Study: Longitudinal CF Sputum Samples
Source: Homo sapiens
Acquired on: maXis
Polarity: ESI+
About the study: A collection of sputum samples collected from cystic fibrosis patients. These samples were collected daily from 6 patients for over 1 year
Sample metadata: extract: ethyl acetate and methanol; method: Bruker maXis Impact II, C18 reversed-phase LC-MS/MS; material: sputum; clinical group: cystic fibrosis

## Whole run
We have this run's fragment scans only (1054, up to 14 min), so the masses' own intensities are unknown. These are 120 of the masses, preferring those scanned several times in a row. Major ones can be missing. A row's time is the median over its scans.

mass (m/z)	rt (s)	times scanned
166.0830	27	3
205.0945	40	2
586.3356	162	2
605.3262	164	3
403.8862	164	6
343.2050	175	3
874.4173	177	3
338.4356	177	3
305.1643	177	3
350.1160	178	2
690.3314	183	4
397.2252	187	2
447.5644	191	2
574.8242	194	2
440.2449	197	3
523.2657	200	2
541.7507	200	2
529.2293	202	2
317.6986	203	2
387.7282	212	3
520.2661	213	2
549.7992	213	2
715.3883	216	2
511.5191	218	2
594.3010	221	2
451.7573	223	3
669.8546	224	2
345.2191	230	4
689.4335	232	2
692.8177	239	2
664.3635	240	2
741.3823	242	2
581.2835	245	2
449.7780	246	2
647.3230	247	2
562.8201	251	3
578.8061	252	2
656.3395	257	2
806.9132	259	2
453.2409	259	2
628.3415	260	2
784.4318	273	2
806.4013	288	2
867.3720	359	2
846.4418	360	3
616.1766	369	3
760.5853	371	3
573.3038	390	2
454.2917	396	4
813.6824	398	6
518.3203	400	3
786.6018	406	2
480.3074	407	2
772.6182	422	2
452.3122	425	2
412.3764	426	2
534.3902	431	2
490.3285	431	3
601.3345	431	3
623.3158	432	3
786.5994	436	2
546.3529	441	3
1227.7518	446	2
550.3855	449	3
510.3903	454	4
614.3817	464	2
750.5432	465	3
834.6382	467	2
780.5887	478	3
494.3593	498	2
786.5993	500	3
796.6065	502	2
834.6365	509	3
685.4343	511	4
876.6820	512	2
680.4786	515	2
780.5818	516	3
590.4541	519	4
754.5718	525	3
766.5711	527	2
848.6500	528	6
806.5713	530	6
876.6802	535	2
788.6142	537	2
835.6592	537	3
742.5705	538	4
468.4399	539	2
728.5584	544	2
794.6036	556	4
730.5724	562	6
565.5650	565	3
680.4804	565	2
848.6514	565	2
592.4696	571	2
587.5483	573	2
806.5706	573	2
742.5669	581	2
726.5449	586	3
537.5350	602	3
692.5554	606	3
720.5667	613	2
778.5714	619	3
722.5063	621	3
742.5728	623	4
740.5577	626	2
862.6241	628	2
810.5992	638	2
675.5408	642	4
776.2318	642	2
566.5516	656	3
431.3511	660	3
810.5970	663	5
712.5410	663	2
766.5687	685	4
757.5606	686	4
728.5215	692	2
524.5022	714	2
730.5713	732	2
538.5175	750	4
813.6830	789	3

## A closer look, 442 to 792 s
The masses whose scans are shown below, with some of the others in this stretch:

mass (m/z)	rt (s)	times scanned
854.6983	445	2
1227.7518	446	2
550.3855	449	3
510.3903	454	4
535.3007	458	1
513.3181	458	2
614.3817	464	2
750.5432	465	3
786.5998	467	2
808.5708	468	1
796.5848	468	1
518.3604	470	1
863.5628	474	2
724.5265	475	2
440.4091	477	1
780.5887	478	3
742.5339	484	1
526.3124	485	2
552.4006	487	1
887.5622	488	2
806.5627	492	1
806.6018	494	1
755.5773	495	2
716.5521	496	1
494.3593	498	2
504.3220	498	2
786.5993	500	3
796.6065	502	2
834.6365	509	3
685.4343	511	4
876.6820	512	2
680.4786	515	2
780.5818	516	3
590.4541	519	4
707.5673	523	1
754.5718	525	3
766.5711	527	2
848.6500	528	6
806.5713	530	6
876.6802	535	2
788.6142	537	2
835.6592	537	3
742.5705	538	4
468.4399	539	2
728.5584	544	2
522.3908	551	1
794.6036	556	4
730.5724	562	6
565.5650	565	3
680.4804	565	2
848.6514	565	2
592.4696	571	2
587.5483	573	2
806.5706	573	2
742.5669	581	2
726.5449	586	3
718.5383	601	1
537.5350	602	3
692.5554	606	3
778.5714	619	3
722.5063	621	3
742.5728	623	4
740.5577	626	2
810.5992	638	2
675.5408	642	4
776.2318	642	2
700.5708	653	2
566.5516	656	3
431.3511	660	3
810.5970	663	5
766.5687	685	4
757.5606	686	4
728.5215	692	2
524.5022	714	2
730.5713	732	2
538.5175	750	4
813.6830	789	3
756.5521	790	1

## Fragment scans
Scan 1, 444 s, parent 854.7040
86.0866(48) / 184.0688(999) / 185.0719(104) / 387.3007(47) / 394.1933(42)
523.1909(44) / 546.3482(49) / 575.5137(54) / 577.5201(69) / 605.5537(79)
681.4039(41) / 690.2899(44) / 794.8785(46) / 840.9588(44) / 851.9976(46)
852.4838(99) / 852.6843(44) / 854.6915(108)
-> Tentative composition C50H97NO7P+. This scan alone may not settle the call. Some main peaks are unassigned, so the spectrum may be mixed.

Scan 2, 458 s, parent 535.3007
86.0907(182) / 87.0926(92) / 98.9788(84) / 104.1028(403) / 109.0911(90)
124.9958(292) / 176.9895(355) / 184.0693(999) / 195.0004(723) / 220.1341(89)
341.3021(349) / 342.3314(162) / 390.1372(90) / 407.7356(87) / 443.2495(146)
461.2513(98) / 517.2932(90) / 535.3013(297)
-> Tentative composition C24H49NaO9P+. This scan alone may not settle the call.

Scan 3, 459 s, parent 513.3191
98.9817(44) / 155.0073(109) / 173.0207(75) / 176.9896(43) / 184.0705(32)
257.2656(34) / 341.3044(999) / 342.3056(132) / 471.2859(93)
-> Lipid LPG 18:0 (C24H49O9P, [M+H]+); chains and positions are not fixed.

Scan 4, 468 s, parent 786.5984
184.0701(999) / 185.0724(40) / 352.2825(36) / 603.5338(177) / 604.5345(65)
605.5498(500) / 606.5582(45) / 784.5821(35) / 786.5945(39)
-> The ion is C44H85NO8P+.

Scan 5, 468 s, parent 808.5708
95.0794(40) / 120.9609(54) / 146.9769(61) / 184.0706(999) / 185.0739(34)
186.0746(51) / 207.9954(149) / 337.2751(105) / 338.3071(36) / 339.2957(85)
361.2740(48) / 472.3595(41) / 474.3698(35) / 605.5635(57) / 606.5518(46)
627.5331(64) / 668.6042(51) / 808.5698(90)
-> Tentative composition C42H83NO11P+.

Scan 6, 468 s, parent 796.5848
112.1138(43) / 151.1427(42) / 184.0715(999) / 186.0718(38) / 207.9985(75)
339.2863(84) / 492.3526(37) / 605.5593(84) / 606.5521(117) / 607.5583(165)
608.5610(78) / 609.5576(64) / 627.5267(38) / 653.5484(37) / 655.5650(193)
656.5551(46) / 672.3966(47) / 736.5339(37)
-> The ion is C45H83NO8P+. Class: Glycerophospholipids.

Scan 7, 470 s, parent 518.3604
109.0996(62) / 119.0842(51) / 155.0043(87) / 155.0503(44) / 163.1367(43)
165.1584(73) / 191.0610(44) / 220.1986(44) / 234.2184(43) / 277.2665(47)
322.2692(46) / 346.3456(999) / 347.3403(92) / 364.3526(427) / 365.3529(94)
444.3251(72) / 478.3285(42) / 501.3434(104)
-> A weak lead: LPE O-22:3, C27H52NO6P, [M+H]+. This scan alone may not settle the call.

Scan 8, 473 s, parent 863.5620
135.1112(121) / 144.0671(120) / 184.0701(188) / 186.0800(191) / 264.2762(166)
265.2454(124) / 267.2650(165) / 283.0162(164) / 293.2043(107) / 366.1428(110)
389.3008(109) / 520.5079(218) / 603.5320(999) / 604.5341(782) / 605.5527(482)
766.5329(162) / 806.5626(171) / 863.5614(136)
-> Ion C45H84O13P+, likely [M+H]+ of C45H83O13P; structure open. Class: Glycerophospholipids.

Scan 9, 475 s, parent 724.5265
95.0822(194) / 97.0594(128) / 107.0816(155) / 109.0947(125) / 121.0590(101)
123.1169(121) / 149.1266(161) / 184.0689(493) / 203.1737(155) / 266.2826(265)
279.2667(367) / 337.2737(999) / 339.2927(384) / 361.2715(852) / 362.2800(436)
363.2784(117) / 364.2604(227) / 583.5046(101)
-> Mass differences fit C2H8NO4P to 583.5046. Tentative composition C41H75NO7P+. Class: Glycerophospholipids.

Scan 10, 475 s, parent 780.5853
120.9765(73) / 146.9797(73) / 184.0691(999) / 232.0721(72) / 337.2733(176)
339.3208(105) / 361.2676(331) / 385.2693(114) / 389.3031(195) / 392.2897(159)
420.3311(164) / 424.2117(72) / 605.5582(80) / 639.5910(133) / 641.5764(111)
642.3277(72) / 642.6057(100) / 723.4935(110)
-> Tentative composition C45H83NO7P+.

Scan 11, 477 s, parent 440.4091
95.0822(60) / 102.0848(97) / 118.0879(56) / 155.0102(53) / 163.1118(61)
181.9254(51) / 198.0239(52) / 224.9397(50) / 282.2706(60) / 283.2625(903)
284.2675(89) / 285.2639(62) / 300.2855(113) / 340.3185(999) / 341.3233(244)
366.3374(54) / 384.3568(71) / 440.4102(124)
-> Tentative composition C27H54NO3+. This scan alone may not settle the call.

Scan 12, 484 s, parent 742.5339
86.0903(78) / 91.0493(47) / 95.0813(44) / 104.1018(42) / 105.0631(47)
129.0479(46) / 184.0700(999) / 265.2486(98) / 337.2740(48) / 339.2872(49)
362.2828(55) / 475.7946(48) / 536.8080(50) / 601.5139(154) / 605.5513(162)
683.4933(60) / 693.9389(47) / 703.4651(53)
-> Mass differences fit C2H8NO4P to 601.5139. The ion is C41H77NO8P+.

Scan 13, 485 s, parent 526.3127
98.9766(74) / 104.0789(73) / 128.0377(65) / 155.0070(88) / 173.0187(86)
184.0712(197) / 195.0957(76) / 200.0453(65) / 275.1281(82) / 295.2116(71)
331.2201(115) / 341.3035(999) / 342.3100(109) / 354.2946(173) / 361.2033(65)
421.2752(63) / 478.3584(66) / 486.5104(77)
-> A weak lead: LPS 18:0, C24H48NO9P, [M+H]+.

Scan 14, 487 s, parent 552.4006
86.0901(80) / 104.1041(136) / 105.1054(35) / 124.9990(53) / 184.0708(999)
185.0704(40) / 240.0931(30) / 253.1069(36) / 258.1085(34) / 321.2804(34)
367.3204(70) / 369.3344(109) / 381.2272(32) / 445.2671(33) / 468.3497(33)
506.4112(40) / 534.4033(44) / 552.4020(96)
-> The ion is C28H59NO7P+. Class: Glycerophospholipids.

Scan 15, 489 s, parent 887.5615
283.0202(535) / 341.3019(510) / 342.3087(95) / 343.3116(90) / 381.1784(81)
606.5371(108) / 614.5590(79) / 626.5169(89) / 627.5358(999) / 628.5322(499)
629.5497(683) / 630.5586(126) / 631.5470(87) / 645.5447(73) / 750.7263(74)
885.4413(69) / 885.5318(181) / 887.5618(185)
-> Ion C47H84O13P+, likely [M+H]+ of C47H83O13P; structure open. Class: Glycerophospholipids. This scan alone may not settle the call.

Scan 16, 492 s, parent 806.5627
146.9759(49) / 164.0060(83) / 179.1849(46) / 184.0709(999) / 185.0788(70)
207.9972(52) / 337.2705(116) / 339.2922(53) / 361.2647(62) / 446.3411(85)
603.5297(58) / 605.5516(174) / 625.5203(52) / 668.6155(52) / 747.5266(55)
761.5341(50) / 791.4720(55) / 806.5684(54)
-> Tentative composition C46H81NO8P+.

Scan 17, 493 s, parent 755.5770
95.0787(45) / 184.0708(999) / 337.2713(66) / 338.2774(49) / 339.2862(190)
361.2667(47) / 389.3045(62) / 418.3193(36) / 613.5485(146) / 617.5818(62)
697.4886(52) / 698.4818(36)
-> Tentative composition C43H81NO7P+. The selected precursor is its M+1 isotope peak.

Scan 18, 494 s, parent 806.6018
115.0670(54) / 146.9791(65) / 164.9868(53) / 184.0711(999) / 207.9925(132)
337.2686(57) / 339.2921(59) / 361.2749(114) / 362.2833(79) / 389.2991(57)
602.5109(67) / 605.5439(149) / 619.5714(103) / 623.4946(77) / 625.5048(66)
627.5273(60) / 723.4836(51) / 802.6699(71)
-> Tentative composition C47H85NO7P+. This scan alone may not settle the call.

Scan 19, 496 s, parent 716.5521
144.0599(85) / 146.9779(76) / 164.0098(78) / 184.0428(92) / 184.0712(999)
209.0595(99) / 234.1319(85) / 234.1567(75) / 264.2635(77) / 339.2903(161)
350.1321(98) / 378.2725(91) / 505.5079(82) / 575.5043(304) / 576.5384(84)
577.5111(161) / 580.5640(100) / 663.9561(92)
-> A weak lead: PC O-32:2, C40H78NO7P, [M+H]+.

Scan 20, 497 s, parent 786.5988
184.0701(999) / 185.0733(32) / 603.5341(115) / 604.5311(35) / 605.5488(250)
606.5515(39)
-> The ion is C44H85NO8P+.

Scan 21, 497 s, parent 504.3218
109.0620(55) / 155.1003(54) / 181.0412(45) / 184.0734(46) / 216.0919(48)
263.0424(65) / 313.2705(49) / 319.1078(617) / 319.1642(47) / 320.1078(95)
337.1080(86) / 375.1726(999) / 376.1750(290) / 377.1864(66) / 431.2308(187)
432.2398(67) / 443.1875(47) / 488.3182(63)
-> Tentative composition C29H47NO4P+.
Candidates for C29H43O4P [M+NH4]+, with the chance of each:
- CC(C)(C)c1cc2c(c(C(C)(C)C)c1)OP(=O)(O)Oc1c(cc(C(C)(C)C)cc1C(C)(C)C)C2: 0.48
- other: 0.52

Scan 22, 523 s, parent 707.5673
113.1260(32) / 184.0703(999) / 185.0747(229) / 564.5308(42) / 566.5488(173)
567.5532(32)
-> Mass differences fit C2H8NO4P to 566.5488. Tentative composition C38H80N2O7P+.

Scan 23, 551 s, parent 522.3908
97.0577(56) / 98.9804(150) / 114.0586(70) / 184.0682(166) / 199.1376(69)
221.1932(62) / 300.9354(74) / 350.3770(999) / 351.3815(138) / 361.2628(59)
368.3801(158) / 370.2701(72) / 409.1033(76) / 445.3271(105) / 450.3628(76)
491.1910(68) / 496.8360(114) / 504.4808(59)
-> The ion is C27H57NO6P+.

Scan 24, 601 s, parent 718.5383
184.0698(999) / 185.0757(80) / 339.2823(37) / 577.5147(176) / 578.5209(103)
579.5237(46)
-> Mass differences fit C2H8NO4P to 577.5147. The ion is C39H77NO8P+.

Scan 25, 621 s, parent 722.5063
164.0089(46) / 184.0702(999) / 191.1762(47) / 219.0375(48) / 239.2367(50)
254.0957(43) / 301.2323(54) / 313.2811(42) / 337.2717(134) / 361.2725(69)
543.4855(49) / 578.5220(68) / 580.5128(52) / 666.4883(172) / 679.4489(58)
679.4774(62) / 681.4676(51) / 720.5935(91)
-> Tentative composition C39H74NNaO7P+. This ion alone may not settle the call.

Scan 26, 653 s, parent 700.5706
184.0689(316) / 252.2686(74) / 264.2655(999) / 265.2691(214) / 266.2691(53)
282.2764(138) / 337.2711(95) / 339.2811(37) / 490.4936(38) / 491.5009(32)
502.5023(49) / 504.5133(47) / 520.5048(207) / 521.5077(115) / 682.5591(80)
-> [M+H]+ of HexCer 18:1;O2/16:0, C40H77NO8 (rule-based lipid annotation).

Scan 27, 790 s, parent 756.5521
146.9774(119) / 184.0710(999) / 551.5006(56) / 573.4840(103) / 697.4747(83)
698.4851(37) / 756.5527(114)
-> The ion is C42H79NO8P+. Class: Glycerophospholipids.

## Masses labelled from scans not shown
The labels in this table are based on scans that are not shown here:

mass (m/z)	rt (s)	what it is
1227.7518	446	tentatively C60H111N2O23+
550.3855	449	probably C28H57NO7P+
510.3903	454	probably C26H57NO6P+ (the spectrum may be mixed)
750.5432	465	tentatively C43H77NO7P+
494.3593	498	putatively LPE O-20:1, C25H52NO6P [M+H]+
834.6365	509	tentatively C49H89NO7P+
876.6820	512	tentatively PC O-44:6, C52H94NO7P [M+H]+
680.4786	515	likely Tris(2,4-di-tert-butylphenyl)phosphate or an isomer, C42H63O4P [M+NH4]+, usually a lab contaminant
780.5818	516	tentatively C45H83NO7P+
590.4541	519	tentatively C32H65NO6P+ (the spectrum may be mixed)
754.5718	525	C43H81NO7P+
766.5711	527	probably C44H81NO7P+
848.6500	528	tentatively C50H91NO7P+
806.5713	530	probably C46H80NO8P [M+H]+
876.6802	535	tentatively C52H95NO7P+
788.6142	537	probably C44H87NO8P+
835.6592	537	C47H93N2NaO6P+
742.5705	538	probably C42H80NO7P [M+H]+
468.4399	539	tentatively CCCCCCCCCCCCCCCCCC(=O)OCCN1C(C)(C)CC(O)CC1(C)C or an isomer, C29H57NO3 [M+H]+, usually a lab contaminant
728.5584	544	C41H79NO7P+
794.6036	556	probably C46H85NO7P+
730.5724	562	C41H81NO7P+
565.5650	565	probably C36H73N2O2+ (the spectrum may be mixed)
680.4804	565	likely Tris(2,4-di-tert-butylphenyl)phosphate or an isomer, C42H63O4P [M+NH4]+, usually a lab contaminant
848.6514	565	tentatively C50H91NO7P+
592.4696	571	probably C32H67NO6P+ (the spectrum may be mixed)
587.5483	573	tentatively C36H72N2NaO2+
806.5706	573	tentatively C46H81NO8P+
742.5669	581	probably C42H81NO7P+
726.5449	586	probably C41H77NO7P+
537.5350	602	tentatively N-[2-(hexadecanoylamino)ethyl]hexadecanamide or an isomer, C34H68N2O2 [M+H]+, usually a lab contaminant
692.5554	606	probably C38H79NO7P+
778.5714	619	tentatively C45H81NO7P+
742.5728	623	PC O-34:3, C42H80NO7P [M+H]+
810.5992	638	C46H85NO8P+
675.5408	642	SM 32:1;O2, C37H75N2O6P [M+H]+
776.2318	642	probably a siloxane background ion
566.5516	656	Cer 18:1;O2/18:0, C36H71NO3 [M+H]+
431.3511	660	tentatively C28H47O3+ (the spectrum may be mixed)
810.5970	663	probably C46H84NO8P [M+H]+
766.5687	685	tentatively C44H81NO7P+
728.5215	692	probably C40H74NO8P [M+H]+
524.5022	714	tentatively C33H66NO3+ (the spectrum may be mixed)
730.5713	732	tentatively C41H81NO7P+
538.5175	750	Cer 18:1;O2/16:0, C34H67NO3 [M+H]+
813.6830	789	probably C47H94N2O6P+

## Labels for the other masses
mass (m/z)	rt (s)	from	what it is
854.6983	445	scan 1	tentatively C50H97NO7P+ (the spectrum may be mixed)
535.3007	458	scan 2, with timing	probably [M+Na]+ of the molecule that gives 513.3181 (LPG 18:0)
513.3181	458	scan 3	LPG 18:0, C24H49O9P [M+H]+
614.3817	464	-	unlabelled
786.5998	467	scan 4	probably C44H85NO8P+
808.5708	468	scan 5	tentatively C42H83NO11P+
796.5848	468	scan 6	C45H83NO8P+
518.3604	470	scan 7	tentatively LPE O-22:3, C27H52NO6P [M+H]+
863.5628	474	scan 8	probably C45H83O13P [M+H]+
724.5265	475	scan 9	tentatively C41H75NO7P+
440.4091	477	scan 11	tentatively C27H54NO3+
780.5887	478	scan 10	tentatively C45H83NO7P+
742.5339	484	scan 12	probably C41H77NO8P+
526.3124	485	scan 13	tentatively LPS 18:0, C24H48NO9P [M+H]+
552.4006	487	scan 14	C28H59NO7P+
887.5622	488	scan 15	probably C47H83O13P [M+H]+
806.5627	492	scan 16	tentatively C46H81NO8P+
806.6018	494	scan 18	tentatively C47H85NO7P+
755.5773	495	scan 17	perhaps an isotope peak of C43H81NO7P+
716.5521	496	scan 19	tentatively PC O-32:2, C40H78NO7P [M+H]+
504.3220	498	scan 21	tentatively C29H47NO4P+
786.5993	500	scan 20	probably C44H85NO8P+
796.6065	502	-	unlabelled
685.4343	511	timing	probably [M+Na]+ of the molecule that gives 680.4786 (likely Tris(2,4-di-tert-butylphenyl)phosphate or an isomer), usually a lab contaminant
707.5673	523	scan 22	tentatively C38H80N2O7P+
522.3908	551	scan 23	C27H57NO6P+
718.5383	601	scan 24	probably C39H77NO8P+
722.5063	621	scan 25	tentatively C39H74NNaO7P+
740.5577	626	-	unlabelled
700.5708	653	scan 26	HexCer 18:1;O2/16:0, C40H77NO8 [M+H]+
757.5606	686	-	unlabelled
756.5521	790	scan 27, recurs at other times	C42H79NO8P+ (perhaps background, or a peak's tail)

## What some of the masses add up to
- At 458 s, 2 masses probably come from one molecule, LPG 18:0 (C24H49O9P): 513.3181 [M+H]+ and 535.3007 [M+Na]+.
- At 515 s, 2 masses probably come from one molecule, likely Tris(2,4-di-tert-butylphenyl)phosphate or an isomer (C42H63O4P), usually a lab contaminant: 680.4786 [M+NH4]+ and 685.4343 [M+Na]+.